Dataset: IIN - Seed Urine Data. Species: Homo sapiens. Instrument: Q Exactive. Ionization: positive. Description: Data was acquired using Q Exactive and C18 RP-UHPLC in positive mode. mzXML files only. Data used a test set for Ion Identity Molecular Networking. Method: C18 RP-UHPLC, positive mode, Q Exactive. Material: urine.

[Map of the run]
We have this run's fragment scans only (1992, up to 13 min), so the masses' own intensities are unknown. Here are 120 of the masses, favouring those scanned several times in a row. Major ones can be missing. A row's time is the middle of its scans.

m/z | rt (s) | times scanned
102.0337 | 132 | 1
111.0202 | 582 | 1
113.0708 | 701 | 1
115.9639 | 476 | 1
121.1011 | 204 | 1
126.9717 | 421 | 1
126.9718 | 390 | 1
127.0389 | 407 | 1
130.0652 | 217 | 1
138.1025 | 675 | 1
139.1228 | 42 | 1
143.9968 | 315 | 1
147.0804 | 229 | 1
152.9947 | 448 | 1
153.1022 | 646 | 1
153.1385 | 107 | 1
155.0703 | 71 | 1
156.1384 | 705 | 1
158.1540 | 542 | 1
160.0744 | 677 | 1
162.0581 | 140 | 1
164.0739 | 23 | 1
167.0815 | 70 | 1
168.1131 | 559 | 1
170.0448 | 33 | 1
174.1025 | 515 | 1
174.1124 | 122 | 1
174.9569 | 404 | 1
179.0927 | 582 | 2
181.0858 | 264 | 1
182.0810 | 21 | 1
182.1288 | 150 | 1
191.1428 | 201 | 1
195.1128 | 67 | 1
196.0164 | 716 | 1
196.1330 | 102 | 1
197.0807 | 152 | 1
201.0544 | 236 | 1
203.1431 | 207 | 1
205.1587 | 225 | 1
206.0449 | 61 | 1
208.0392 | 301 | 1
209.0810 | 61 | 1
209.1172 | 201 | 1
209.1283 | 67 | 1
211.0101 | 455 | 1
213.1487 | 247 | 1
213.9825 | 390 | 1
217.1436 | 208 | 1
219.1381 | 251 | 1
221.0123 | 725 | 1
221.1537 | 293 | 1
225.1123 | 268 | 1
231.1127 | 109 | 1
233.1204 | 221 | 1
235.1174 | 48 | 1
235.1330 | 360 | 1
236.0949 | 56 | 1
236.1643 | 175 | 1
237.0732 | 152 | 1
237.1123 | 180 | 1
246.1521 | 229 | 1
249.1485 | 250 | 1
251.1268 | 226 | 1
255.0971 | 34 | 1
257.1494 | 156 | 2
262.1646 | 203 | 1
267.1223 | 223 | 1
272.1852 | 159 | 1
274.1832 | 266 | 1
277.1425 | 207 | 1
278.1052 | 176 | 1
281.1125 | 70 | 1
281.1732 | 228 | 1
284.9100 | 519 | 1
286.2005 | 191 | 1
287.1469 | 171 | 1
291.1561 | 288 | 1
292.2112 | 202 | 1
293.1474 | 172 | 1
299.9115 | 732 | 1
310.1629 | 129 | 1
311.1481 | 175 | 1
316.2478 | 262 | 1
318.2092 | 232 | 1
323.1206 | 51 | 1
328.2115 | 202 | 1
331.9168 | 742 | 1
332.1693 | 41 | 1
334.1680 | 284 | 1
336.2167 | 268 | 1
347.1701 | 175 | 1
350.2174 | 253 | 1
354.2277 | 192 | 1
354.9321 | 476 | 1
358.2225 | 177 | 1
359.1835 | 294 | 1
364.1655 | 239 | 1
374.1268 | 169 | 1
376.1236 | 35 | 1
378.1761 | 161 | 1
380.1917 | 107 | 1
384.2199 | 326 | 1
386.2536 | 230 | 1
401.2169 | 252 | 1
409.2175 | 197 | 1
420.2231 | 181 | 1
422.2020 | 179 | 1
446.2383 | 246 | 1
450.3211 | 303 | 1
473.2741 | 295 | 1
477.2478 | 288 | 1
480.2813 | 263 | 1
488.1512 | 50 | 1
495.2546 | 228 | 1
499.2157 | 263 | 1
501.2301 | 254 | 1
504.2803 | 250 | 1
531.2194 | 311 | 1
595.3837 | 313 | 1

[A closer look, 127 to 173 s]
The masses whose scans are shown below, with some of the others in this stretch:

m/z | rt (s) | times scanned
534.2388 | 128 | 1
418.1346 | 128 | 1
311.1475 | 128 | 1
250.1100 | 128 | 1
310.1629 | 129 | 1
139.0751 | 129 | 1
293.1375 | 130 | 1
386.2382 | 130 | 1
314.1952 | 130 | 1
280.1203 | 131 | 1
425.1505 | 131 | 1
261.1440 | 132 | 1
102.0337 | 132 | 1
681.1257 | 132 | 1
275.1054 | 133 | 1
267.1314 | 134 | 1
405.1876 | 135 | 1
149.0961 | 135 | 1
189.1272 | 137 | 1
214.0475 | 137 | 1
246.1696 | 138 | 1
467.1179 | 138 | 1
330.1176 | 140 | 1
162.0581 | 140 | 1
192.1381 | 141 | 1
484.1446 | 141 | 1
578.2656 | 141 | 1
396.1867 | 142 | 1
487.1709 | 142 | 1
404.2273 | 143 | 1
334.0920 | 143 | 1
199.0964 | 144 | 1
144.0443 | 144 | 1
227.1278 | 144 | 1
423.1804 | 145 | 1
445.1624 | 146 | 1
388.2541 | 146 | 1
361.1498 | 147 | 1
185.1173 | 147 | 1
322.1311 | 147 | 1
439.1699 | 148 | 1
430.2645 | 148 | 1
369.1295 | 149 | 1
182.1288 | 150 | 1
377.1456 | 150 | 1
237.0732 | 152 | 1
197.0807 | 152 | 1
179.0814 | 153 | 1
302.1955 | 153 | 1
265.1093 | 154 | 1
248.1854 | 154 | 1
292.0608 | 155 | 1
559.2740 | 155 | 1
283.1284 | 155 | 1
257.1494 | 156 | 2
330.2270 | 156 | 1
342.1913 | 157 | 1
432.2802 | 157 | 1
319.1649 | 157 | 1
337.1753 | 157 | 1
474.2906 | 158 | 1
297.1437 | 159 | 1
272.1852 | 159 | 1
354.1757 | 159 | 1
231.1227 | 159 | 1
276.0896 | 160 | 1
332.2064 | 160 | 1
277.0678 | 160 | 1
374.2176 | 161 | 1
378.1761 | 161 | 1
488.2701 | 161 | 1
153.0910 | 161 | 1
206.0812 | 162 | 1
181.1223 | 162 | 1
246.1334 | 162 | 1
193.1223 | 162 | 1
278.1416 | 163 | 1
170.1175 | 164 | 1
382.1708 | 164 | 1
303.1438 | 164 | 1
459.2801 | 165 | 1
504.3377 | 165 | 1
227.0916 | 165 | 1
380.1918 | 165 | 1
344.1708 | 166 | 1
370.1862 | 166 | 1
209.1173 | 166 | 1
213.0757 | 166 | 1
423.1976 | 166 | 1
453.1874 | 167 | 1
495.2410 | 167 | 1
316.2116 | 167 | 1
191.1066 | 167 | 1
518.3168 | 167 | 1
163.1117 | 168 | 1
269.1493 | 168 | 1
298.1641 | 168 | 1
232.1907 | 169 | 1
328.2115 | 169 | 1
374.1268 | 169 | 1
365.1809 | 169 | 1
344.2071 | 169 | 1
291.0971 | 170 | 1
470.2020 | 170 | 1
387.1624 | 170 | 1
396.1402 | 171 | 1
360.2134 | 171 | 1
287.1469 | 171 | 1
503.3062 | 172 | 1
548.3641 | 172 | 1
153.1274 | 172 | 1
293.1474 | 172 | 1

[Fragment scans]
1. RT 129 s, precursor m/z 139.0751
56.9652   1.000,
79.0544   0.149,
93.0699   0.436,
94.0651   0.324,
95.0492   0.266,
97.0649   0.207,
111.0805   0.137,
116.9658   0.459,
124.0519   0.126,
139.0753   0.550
Losses from the precursor: CO to 111.0805, C2H2O to 97.0649, CH2O2 to 93.0699, C2H4O2 to 79.0544. Assigned product ions: 111.0805 C7H11O+, 97.0649 C6H9O+, 95.0492 C6H7O+, 93.0699 C7H9+, 79.0544 C6H7+. Ion formula C8H11O2+; adduct and structure open.

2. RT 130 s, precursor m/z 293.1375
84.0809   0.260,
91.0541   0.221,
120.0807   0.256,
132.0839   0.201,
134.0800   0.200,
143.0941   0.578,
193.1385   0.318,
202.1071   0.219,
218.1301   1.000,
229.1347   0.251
Small ions: 120.0807 C8H10N+, 91.0541 C7H7+, 84.0809 C5H10N+. Commonly read as 120.0807 (phenylalanine immonium), 91.0541 (benzyl or tropylium), 84.0809 (lysine or pipecolate immonium), though other structures fit. No formula scored well. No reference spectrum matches.

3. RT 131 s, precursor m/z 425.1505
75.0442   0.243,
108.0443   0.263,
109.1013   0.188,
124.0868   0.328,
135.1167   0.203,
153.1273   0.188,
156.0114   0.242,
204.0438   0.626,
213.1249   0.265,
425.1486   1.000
Peaks explained: 156.0114 C6H6NO2S+, 124.0868 C6H10N3+, 108.0443 C6H6NO+, 75.0442 C3H7O2+. Ion C18H25N4O6S+, likely [M+H]+ of C18H24N4O6S; structure open. Confidence 0.86.
Structure candidates for C18H24N4O6S [M+H]+, most likely first: 21% Cc1cc(C)nc(NS(=O)(=O)c2ccc(NC3OC(C)C(O)C(O)C3O)cc2)n1 (in silico); 79% something else

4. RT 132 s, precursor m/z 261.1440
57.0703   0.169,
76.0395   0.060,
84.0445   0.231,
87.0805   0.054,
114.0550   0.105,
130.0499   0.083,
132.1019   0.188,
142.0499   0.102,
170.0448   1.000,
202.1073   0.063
Losses from the precursor: C5H7NO3 to 132.1019. Assigned product ions: 132.1019 C6H14NO2+, 84.0445 C4H6NO+. Ion formula C11H21N2O5+; adduct and structure open. Some main peaks are unassigned, so the spectrum may be mixed.

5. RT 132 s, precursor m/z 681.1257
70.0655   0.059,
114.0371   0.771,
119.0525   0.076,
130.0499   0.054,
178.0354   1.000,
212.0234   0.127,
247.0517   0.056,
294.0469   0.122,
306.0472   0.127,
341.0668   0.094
Small ions: 130.0499 C5H8NO3+, 70.0655 C4H8N+. No formula scored well. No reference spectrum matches.

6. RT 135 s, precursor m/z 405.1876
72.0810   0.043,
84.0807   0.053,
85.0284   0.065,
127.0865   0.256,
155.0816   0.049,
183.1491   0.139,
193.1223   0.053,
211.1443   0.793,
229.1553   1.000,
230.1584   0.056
Losses from the precursor: C6H8O6 to 229.1553. Small ions: 127.0865 C6H11N2O+, 85.0284 C4H5O2+, 84.0807 C5H10N+. Tentative formulas, best first: C18H25N6O5+, score 0.28; C18H33N2O4S2+, score 0.24. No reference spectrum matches.

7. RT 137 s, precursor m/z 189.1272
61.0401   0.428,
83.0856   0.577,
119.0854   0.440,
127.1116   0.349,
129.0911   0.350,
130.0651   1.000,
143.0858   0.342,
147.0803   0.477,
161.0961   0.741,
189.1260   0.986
Losses from the precursor: C2H4 to 161.0961, C3H6 to 147.0803, C2H6O to 143.0858. Small ions: 143.0858 C11H11+, 130.0651 C9H8N+, 119.0854 C9H11+, 83.0856 C6H11+. Commonly read as 130.0651 (indole methylene), though other structures fit. No formula scored well. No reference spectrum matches.

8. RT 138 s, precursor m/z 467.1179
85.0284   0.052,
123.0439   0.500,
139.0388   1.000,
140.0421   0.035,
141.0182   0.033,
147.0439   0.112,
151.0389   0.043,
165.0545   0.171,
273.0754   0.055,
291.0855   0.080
Assigned product ions: 165.0545 C9H9O3+, 147.0439 C9H7O2+, 139.0388 C7H7O3+, 123.0439 C7H7O2+. [M+H]+ of C21H22O12; a weak lead is Epicatechin-7-glucuronide, O=C(O)C1OC(Oc2cc(O)c3c(c2)OC(c2ccc(O)c(O)c2)C(O)C3)C(O)C(O)C1O or something close to it. Confidence 0.51. Class: Flavonoids.
Structure candidates for C21H22O12 [M+H]+, most likely first: 10% Epicatechin-7-glucuronide, O=C(O)C1OC(Oc2cc(O)c3c(c2)OC(c2ccc(O)c(O)c2)C(O)C3)C(O)C(O)C1O; 90% something else

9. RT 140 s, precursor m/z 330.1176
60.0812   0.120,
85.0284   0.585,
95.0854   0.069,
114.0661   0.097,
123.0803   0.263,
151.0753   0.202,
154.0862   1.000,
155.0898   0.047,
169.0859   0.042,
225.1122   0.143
Losses from the precursor: C6H8O6 to 154.0862. Peaks explained: 154.0862 C8H12NO2+, 85.0284 C4H5O2+. Ion C14H20NO8+, likely [M+H]+ of C14H19NO8; structure open. Confidence 0.75.

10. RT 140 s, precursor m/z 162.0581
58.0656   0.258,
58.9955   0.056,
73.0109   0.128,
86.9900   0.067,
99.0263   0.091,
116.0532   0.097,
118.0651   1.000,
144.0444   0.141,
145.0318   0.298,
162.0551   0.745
Losses from the precursor: NH3 to 145.0318. Small ions: 58.0656 C3H8N+. No formula scored well. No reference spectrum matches.

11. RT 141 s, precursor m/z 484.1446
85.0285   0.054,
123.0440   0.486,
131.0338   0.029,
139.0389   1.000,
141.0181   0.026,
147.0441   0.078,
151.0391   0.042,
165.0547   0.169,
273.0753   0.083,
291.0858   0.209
Appears at about the same time as scan 8, and the two masses fit one molecule, C21H22O12, as [M+H]+ there and [M+NH4]+ here. That would make the ion C21H26NO12+.
Structure candidates for C21H22O12 [M+NH4]+, most likely first: 5% Epicatechin-3'-glucuronide, O=C(O)C1OC(Oc2cc(C3Oc4cc(O)cc(O)c4CC3O)ccc2O)C(O)C(O)C1O; 4% Epicatechin 3-glucuronide, O=C(O)C1OC(OC2Cc3c(O)cc(O)cc3OC2c2ccc(O)c(O)c2)C(O)C(O)C1O; 4% Epicatechin-7-glucuronide, O=C(O)C1OC(Oc2cc(O)c3c(c2)OC(c2ccc(O)c(O)c2)C(O)C3)C(O)C(O)C1O; 4% Catechin 5-glucuronide, O=C(O)C1OC(Oc2cc(O)cc3c2CC(O)C(c2ccc(O)c(O)c2)O3)C(O)C(O)C1O; 3% Epicatechin-4'-glucuronide, O=C(O)C1OC(Oc2ccc(C3Oc4cc(O)cc(O)c4CC3O)cc2O)C(O)C(O)C1O; 80% something else

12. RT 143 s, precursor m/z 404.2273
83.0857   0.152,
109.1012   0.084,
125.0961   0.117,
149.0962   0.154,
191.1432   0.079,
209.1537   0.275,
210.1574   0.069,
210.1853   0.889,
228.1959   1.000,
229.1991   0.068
Losses from the precursor: C6H8O6 to 228.1959. Best ion formula, uncertain: C19H34NO8+. This scan alone may not settle the call. Confidence 0.56.

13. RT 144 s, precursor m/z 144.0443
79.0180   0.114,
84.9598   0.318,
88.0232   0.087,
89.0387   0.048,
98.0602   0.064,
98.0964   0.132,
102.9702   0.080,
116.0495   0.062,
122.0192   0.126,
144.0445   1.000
Losses from the precursor: CO to 116.0495. Best ion formula, uncertain: C9H6NO+. This scan alone may not settle the call.

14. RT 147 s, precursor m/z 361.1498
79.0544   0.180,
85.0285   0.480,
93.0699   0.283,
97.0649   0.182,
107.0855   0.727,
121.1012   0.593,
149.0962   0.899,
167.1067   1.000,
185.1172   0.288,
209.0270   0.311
Losses from the precursor: C6H8O6 to 185.1172. Small ions: 149.0962 C10H13O+, 121.1012 C9H13+, 107.0855 C8H11+, 93.0699 C7H9+, 85.0285 C4H5O2+. No formula scored well. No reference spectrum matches.

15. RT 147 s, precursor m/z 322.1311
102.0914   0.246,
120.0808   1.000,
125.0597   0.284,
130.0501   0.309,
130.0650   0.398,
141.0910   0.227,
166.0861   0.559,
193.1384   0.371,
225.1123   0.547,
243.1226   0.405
Ion C13H24NO6S+, likely [M+H]+ of C13H23NO6S; structure open. Confidence 0.86. Class: Carboxylic acids and derivatives. This scan alone may not settle the call.

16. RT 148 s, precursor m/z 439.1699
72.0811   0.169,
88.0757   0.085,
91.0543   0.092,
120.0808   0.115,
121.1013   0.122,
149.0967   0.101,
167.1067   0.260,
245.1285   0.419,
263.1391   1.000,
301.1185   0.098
Losses from the precursor: C6H8O6 to 263.1391. Small ions: 149.0967 C10H13O+, 121.1013 C9H13+, 120.0808 C8H10N+, 91.0543 C7H7+, 72.0811 C4H10N+. Tentative formulas, best first: C20H27N2O9+, score 0.14. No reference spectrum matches.

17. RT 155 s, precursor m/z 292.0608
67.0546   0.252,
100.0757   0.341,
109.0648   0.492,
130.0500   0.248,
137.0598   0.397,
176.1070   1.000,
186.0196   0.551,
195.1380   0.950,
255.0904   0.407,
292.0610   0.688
Ion C12H15NNaO4S+, likely [M+Na]+ of C12H15NO4S; structure open. Confidence 0.89. Class: Carboxylic acids and derivatives. This ion alone may not settle the call.

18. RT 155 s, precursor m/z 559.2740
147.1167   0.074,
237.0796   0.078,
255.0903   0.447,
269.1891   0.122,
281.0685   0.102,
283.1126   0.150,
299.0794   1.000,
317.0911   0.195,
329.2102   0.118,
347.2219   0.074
Small ions: 147.1167 C11H15+. No formula scored well. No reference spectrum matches.

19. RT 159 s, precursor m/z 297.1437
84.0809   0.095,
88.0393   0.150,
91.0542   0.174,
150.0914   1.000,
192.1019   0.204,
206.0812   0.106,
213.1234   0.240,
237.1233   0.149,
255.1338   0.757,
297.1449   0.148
Fragments: 255.1338 C12H19N2O4+, 213.1234 C10H17N2O3+, 192.1019 C11H14NO2+, 150.0914 C9H12NO+. Best ion formula, uncertain: C14H21N2O5+. Confidence 0.51.

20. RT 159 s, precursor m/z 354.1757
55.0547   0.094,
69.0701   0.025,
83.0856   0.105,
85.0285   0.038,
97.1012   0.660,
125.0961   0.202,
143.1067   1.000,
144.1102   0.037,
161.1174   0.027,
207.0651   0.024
Peaks explained: 143.1067 C8H15O2+, 125.0961 C8H13O+, 97.1012 C7H13+, 83.0856 C6H11+, 55.0547 C4H7+. Ion C14H28NO9+, likely [M+NH4]+ of C14H24O9; structure open. Confidence 0.99.

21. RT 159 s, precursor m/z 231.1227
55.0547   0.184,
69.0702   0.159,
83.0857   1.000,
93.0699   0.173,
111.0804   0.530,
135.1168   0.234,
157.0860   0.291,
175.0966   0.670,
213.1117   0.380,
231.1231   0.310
Fragment formulas: 213.1117 C11H17O4+, 175.0966 C8H15O4+, 111.0804 C7H11O+, 83.0857 C6H11+. Formula only (level 4): C11H18O5, [M+H]+.

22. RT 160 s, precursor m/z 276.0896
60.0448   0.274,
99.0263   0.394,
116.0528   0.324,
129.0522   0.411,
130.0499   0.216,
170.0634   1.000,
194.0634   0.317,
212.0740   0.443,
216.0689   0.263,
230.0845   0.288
Losses from the precursor: CH2O2 to 230.0845, C2H4O2 to 216.0689, CH2O2 + H2O to 212.0740. Assigned ions: 212.0740 C10H14NO2S+, 170.0634 C8H12NOS+, 99.0263 C5H7S+. Ion C11H18NO5S+, likely [M+H]+ of C11H17NO5S; structure open. Confidence 0.85. Class: Carboxylic acids and derivatives.

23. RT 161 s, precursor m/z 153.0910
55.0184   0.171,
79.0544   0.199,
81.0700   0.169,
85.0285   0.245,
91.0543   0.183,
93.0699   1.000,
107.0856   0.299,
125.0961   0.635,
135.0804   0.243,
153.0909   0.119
Peaks explained: 125.0961 C8H13O+, 107.0856 C8H11+, 93.0699 C7H9+, 85.0285 C4H5O2+. Ion formula C9H13O2+; adduct and structure open. Confidence 1.00.

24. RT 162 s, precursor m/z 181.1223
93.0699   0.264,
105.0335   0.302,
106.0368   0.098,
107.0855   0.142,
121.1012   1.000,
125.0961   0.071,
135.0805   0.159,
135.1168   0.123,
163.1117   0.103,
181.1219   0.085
Fragments: 135.0805 C9H11O+, 121.1012 C9H13+, 107.0855 C8H11+, 93.0699 C7H9+. Ion formula C11H17O2+; adduct and structure open. Confidence 1.00.

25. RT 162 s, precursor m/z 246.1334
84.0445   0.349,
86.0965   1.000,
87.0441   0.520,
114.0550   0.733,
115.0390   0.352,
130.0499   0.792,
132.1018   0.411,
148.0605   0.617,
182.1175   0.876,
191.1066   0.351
Peaks explained: 182.1175 C10H16NO2+, 86.0965 C5H12N+. Ion C11H20NO5+, likely [M+H]+ of C11H19NO5; structure open. Confidence 0.98. Class: Carboxylic acids and derivatives.
Structure candidates for C11H19NO5 [M+H]+, most likely first: 15% 2-(4-carboxybutanoylamino)-3-methylpentanoic acid, CCC(C)C(NC(=O)CCCC(=O)O)C(=O)O; 85% something else

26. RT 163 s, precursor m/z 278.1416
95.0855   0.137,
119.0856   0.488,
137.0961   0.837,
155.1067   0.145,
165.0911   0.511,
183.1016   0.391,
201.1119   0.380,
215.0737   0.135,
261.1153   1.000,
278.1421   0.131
Ion formula C12H24NO4S+; adduct and structure open. Confidence 0.99.

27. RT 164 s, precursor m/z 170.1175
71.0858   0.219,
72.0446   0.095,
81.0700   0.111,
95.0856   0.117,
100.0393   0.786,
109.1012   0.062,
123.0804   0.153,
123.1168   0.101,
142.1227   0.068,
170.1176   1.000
Fragment formulas: 123.0804 C8H11O+, 100.0393 C4H6NO2+, 95.0856 C7H11+, 71.0858 C5H11+. Ion formula C9H16NO2+; adduct and structure open. Confidence 0.95.

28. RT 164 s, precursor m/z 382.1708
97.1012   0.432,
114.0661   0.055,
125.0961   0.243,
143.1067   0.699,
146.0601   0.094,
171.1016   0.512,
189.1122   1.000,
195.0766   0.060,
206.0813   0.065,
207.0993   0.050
Peaks explained: 189.1122 C9H17O4+, 171.1016 C9H15O3+, 143.1067 C8H15O2+, 97.1012 C7H13+. Ion C15H28NO10+, likely [M+NH4]+ of C15H24O10; structure open. Confidence 0.97.

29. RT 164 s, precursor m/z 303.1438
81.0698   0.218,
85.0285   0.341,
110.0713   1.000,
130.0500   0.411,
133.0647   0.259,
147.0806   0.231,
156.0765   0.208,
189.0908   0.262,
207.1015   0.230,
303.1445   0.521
Best ion formula, uncertain: C15H19N4O3+. This scan alone may not settle the call. Confidence 0.72.
Structure candidates for C15H18N4O3 [M+H]+, most likely first: 12% Histidinyl-Phenylalanine, NC(Cc1cnc[nH]1)C(=O)NC(Cc1ccccc1)C(=O)O; 3% Phe-his, NC(Cc1ccccc1)C(=O)NC(Cc1cnc[nH]1)C(=O)O; 85% something else

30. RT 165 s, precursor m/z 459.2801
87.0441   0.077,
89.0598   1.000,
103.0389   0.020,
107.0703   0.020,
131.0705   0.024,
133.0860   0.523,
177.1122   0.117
Fragment formulas: 177.1122 C8H17O4+, 133.0860 C6H13O3+, 89.0598 C4H9O2+, 87.0441 C4H7O2+. Best structure, with high confidence: decaethylene glycol, OCCOCCOCCOCCOCCOCCOCCOCCOCCOCCO (C20H42O11, [M+H]+). Confidence 0.92. Class: Organooxygen compounds.
Structure candidates for C20H42O11 [M+H]+, most likely first: 92% decaethylene glycol, OCCOCCOCCOCCOCCOCCOCCOCCOCCOCCO; 8% something else

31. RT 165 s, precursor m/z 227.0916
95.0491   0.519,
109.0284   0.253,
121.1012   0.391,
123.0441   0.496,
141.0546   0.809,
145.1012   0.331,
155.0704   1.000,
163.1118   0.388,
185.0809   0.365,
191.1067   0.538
Fragments: 155.0704 C8H11O3+, 141.0546 C7H9O3+, 123.0441 C7H7O2+, 95.0491 C6H7O+. Ion formula C11H15O5+; adduct and structure open. Confidence 0.98.

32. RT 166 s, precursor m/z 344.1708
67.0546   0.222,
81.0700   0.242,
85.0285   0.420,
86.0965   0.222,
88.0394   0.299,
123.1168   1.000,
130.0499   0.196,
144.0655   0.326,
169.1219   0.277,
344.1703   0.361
Assigned ions: 144.0655 C6H10NO3+, 123.1168 C9H15+, 88.0394 C3H6NO2+, 85.0285 C4H5O2+. Best ion formula, uncertain: C16H26NO7+. Confidence 0.82.

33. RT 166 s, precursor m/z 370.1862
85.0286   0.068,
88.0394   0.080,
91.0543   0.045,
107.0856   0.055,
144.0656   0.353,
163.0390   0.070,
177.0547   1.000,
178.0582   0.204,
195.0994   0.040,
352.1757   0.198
Fragments: 352.1757 C18H26NO6+, 177.0547 C10H9O3+, 144.0656 C6H10NO3+, 88.0394 C3H6NO2+. Ion C18H28NO7+, likely [M+H]+ of C18H27NO7; structure open. Confidence 0.77.

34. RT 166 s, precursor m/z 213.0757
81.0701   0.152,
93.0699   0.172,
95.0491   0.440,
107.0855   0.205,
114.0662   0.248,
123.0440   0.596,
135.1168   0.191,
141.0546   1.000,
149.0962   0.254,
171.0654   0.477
Peaks explained: 171.0654 C8H11O4+, 141.0546 C7H9O3+, 123.0440 C7H7O2+, 107.0855 C8H11+, 95.0491 C6H7O+, 93.0699 C7H9+. Ion formula C10H13O5+; adduct and structure open. Confidence 0.99.

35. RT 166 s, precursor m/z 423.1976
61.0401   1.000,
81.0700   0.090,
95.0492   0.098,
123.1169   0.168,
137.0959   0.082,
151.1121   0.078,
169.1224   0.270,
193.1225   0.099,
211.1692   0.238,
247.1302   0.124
Ion formula C17H31N2O10+; adduct and structure open. This ion alone may not settle the call. Confidence 0.91.

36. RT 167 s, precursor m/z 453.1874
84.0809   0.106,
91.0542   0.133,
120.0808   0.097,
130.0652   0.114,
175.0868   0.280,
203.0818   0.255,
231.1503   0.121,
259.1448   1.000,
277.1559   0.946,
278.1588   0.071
Losses from the precursor: C6H8O6 to 277.1559. Assigned ions: 277.1559 C15H21N2O3+, 259.1448 C15H19N2O2+. Best ion formula, uncertain: C21H29N2O9+. Confidence 0.54.

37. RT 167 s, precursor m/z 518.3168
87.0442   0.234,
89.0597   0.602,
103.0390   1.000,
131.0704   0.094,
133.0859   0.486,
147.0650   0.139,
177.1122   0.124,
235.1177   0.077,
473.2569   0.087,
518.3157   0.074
Assigned product ions: 133.0859 C6H13O3+, 103.0390 C4H7O3+, 89.0597 C4H9O2+, 87.0442 C4H7O2+. Ion C22H48NO12+, likely [M+NH4]+ of C22H44O12; structure open. Confidence 0.92. Class: Carboxylic acids and derivatives.
Structure candidates for C22H44O12 [M+NH4]+, most likely first: 20% CCOC(=O)COCCOCCOCCOCCOCCOCCOCCOCCOCCO (in silico); 3% COC(=O)CCOCCOCCOCCOCCOCCOCCOCCOCCOCCO; 77% something else

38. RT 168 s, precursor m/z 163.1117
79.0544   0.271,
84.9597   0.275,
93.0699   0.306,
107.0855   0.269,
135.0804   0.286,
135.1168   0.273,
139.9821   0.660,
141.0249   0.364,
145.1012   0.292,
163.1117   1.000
Losses from the precursor: H2O to 145.1012, CO to 135.1168, C2H4 to 135.0804. Assigned ions: 145.1012 C11H13+, 135.1168 C10H15+, 135.0804 C9H11O+, 107.0855 C8H11+, 93.0699 C7H9+, 79.0544 C6H7+. Ion formula C11H15O+; adduct and structure open. Confidence 1.00.

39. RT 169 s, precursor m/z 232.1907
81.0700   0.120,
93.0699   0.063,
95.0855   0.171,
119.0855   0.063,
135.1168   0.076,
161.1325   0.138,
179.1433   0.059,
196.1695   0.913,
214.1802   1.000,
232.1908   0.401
Ion formula C12H26NO3+; adduct and structure open. Confidence 0.99.

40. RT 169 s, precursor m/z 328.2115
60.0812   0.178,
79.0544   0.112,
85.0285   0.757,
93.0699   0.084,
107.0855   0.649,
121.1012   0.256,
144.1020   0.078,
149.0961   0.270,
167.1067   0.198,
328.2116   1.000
Peaks explained: 149.0961 C10H13O+, 107.0855 C8H11+, 85.0285 C4H5O2+. Lipid: CAR 10:2;O (C17H29NO5, [M+H]+).

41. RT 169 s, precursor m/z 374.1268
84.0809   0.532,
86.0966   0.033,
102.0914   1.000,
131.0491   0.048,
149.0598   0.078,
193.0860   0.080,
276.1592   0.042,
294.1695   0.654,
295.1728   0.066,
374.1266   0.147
Assigned ions: 294.1695 C16H24NO4+, 193.0860 C11H13O3+, 149.0598 C9H9O2+, 131.0491 C9H7O+, 102.0914 C5H12NO+, 84.0809 C5H10N+. Ion C16H24NO7S+, likely [M+H]+ of C16H23NO7S; structure open. Confidence 0.94.
Structure candidates for C16H23NO7S [M+H]+, most likely first: 46% O=C(CCCCc1ccc(O)c(OS(=O)(=O)O)c1)N1CCC(O)CC1; 3% O=C(CCCCc1ccc(O)c(OS(=O)(=O)O)c1)N1CCCC(O)C1 (in silico); 51% something else

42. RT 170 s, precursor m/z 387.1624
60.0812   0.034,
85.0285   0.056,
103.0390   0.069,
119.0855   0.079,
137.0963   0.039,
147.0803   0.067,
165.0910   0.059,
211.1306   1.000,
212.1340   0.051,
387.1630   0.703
Fragments: 211.1306 C10H20NaO3+, 165.0910 C10H13O2+, 147.0803 C10H11O+, 119.0855 C9H11+, 103.0390 C4H7O3+, 85.0285 C4H5O2+. Ion C16H28NaO9+, likely [M+Na]+ of C16H28O9; structure open. Confidence 0.97.

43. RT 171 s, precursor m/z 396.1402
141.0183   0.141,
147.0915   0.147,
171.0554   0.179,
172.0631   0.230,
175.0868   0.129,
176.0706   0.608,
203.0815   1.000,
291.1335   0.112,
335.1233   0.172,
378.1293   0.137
Losses from the precursor: H2O to 378.1293. Tentative formulas, best first: C17H22N3O8+, score 0.84; C18H23FN3O4S+, score 0.16. If right, neutral C17H21N3O8, [M+H]+. If C17H22N3O8+: assigned product ions: 335.1233 C16H19N2O6+, 203.0815 C11H11N2O2+, 176.0706 C10H10NO2+, 171.0554 C10H7N2O+. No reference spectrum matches.

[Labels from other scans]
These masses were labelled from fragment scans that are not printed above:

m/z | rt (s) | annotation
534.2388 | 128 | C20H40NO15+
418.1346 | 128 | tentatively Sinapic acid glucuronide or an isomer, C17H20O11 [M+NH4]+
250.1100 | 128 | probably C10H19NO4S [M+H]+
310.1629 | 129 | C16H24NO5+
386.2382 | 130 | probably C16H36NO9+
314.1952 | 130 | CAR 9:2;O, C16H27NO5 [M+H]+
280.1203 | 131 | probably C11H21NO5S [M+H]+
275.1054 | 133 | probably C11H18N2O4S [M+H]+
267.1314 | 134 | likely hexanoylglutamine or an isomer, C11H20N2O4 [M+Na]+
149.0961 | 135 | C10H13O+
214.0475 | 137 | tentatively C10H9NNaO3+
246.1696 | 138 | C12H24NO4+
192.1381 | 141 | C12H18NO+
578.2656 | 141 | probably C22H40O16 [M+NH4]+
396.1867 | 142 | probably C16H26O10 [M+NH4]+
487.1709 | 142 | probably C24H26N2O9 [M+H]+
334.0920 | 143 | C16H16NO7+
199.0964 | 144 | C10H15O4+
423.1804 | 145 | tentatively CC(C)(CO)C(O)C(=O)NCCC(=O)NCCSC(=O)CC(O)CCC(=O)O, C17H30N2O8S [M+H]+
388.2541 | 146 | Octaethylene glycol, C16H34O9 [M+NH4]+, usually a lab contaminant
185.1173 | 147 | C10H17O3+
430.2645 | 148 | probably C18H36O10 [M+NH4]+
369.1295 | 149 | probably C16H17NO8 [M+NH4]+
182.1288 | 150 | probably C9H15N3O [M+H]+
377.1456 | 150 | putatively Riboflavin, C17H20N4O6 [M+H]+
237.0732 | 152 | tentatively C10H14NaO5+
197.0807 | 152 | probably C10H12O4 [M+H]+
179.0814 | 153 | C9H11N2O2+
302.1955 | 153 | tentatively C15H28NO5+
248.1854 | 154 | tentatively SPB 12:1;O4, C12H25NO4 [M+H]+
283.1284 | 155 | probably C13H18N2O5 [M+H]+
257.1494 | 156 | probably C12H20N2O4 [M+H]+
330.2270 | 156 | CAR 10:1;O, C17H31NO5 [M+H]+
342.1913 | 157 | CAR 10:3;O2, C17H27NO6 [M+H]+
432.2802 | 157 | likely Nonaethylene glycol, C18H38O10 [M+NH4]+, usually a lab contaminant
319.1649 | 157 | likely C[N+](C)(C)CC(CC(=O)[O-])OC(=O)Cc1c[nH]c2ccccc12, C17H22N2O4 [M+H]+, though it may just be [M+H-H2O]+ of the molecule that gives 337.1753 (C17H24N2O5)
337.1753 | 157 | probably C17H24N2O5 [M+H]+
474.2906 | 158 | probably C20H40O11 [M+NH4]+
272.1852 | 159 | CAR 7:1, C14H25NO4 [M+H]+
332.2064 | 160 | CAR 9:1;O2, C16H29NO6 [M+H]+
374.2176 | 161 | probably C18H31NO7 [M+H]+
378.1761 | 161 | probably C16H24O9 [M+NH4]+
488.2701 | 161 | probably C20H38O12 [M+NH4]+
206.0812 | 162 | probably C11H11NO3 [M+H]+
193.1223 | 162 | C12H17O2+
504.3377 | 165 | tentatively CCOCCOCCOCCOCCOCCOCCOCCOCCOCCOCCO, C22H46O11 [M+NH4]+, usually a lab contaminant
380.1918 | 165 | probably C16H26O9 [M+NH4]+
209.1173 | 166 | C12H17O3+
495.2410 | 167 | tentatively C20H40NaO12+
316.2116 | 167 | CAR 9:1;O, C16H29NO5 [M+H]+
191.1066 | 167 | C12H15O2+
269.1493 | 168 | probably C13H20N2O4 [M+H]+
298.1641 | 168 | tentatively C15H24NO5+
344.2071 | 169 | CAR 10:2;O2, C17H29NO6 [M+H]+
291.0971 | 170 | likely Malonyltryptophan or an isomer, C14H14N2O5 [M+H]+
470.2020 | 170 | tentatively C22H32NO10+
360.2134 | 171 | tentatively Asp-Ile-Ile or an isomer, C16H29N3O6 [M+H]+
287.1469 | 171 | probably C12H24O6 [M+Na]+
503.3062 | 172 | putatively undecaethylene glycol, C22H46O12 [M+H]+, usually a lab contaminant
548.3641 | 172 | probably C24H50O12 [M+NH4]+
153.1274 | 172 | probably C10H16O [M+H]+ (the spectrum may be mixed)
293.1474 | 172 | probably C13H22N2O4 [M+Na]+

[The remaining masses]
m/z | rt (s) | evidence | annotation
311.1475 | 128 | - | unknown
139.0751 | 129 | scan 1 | probably C8H11O2+
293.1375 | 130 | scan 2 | unknown
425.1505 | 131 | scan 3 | probably C18H24N4O6S [M+H]+
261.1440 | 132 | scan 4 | probably C11H21N2O5+ (the spectrum may be mixed)
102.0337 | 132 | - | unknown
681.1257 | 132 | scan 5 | unknown
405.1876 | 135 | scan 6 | unknown
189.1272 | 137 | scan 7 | unknown
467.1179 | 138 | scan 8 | tentatively Epicatechin-7-glucuronide or an isomer, C21H22O12 [M+H]+
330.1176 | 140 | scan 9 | probably C14H19NO8 [M+H]+
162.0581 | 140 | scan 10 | unknown
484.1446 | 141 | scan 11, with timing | probably [M+NH4]+ of the molecule that gives 467.1179 (tentatively Epicatechin-7-glucuronide or an isomer)
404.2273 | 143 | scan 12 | tentatively C19H34NO8+
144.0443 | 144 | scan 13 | tentatively C9H6NO+
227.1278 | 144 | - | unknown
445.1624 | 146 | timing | probably [M+Na]+ of the molecule that gives 423.1804 (C17H30N2O8S)
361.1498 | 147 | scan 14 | unknown
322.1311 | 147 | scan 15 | probably C13H23NO6S [M+H]+
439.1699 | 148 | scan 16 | unknown
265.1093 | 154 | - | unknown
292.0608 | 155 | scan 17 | probably C12H15NO4S [M+Na]+
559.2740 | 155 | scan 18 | unknown
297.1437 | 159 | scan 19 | tentatively C14H21N2O5+
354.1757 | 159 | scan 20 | probably C14H24O9 [M+NH4]+
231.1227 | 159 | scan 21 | probably C11H18O5 [M+H]+
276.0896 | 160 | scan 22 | probably C11H17NO5S [M+H]+
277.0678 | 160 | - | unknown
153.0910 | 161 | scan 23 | C9H13O2+
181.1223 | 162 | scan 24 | C11H17O2+
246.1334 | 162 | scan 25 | probably C11H19NO5 [M+H]+
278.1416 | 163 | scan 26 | C12H24NO4S+
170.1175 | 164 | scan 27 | C9H16NO2+
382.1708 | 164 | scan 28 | probably C15H24O10 [M+NH4]+
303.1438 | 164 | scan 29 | tentatively C15H19N4O3+
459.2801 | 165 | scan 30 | decaethylene glycol, C20H42O11 [M+H]+, usually a lab contaminant
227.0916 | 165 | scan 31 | C11H15O5+
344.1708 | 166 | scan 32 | tentatively C16H26NO7+
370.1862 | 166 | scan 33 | probably C18H27NO7 [M+H]+
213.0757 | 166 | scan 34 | C10H13O5+
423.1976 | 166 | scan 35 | probably C17H31N2O10+
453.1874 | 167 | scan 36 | tentatively C21H29N2O9+
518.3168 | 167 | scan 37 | probably C22H44O12 [M+NH4]+
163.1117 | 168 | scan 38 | C11H15O+
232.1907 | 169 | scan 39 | C12H26NO3+
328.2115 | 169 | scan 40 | CAR 10:2;O, C17H29NO5 [M+H]+
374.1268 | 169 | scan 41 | probably C16H23NO7S [M+H]+
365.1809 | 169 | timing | probably [M+H]+ of the molecule that gives 387.1624 (C16H28O9)
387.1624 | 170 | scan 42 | probably C16H28O9 [M+Na]+
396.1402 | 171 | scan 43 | unknown

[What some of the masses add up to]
- At 138 s, 2 masses probably come from one molecule, tentatively Epicatechin-7-glucuronide or an isomer (C21H22O12): 467.1179 [M+H]+ and 484.1446 [M+NH4]+.
- At 145 s, 2 masses probably come from one molecule, tentatively CC(C)(CO)C(O)C(=O)NCCC(=O)NCCSC(=O)CC(O)CCC(=O)O (C17H30N2O8S): 423.1804 [M+H]+ and 445.1624 [M+Na]+.
- At 170 s, 2 masses probably come from one molecule, C16H28O9: 387.1624 [M+Na]+ and 365.1809 [M+H]+.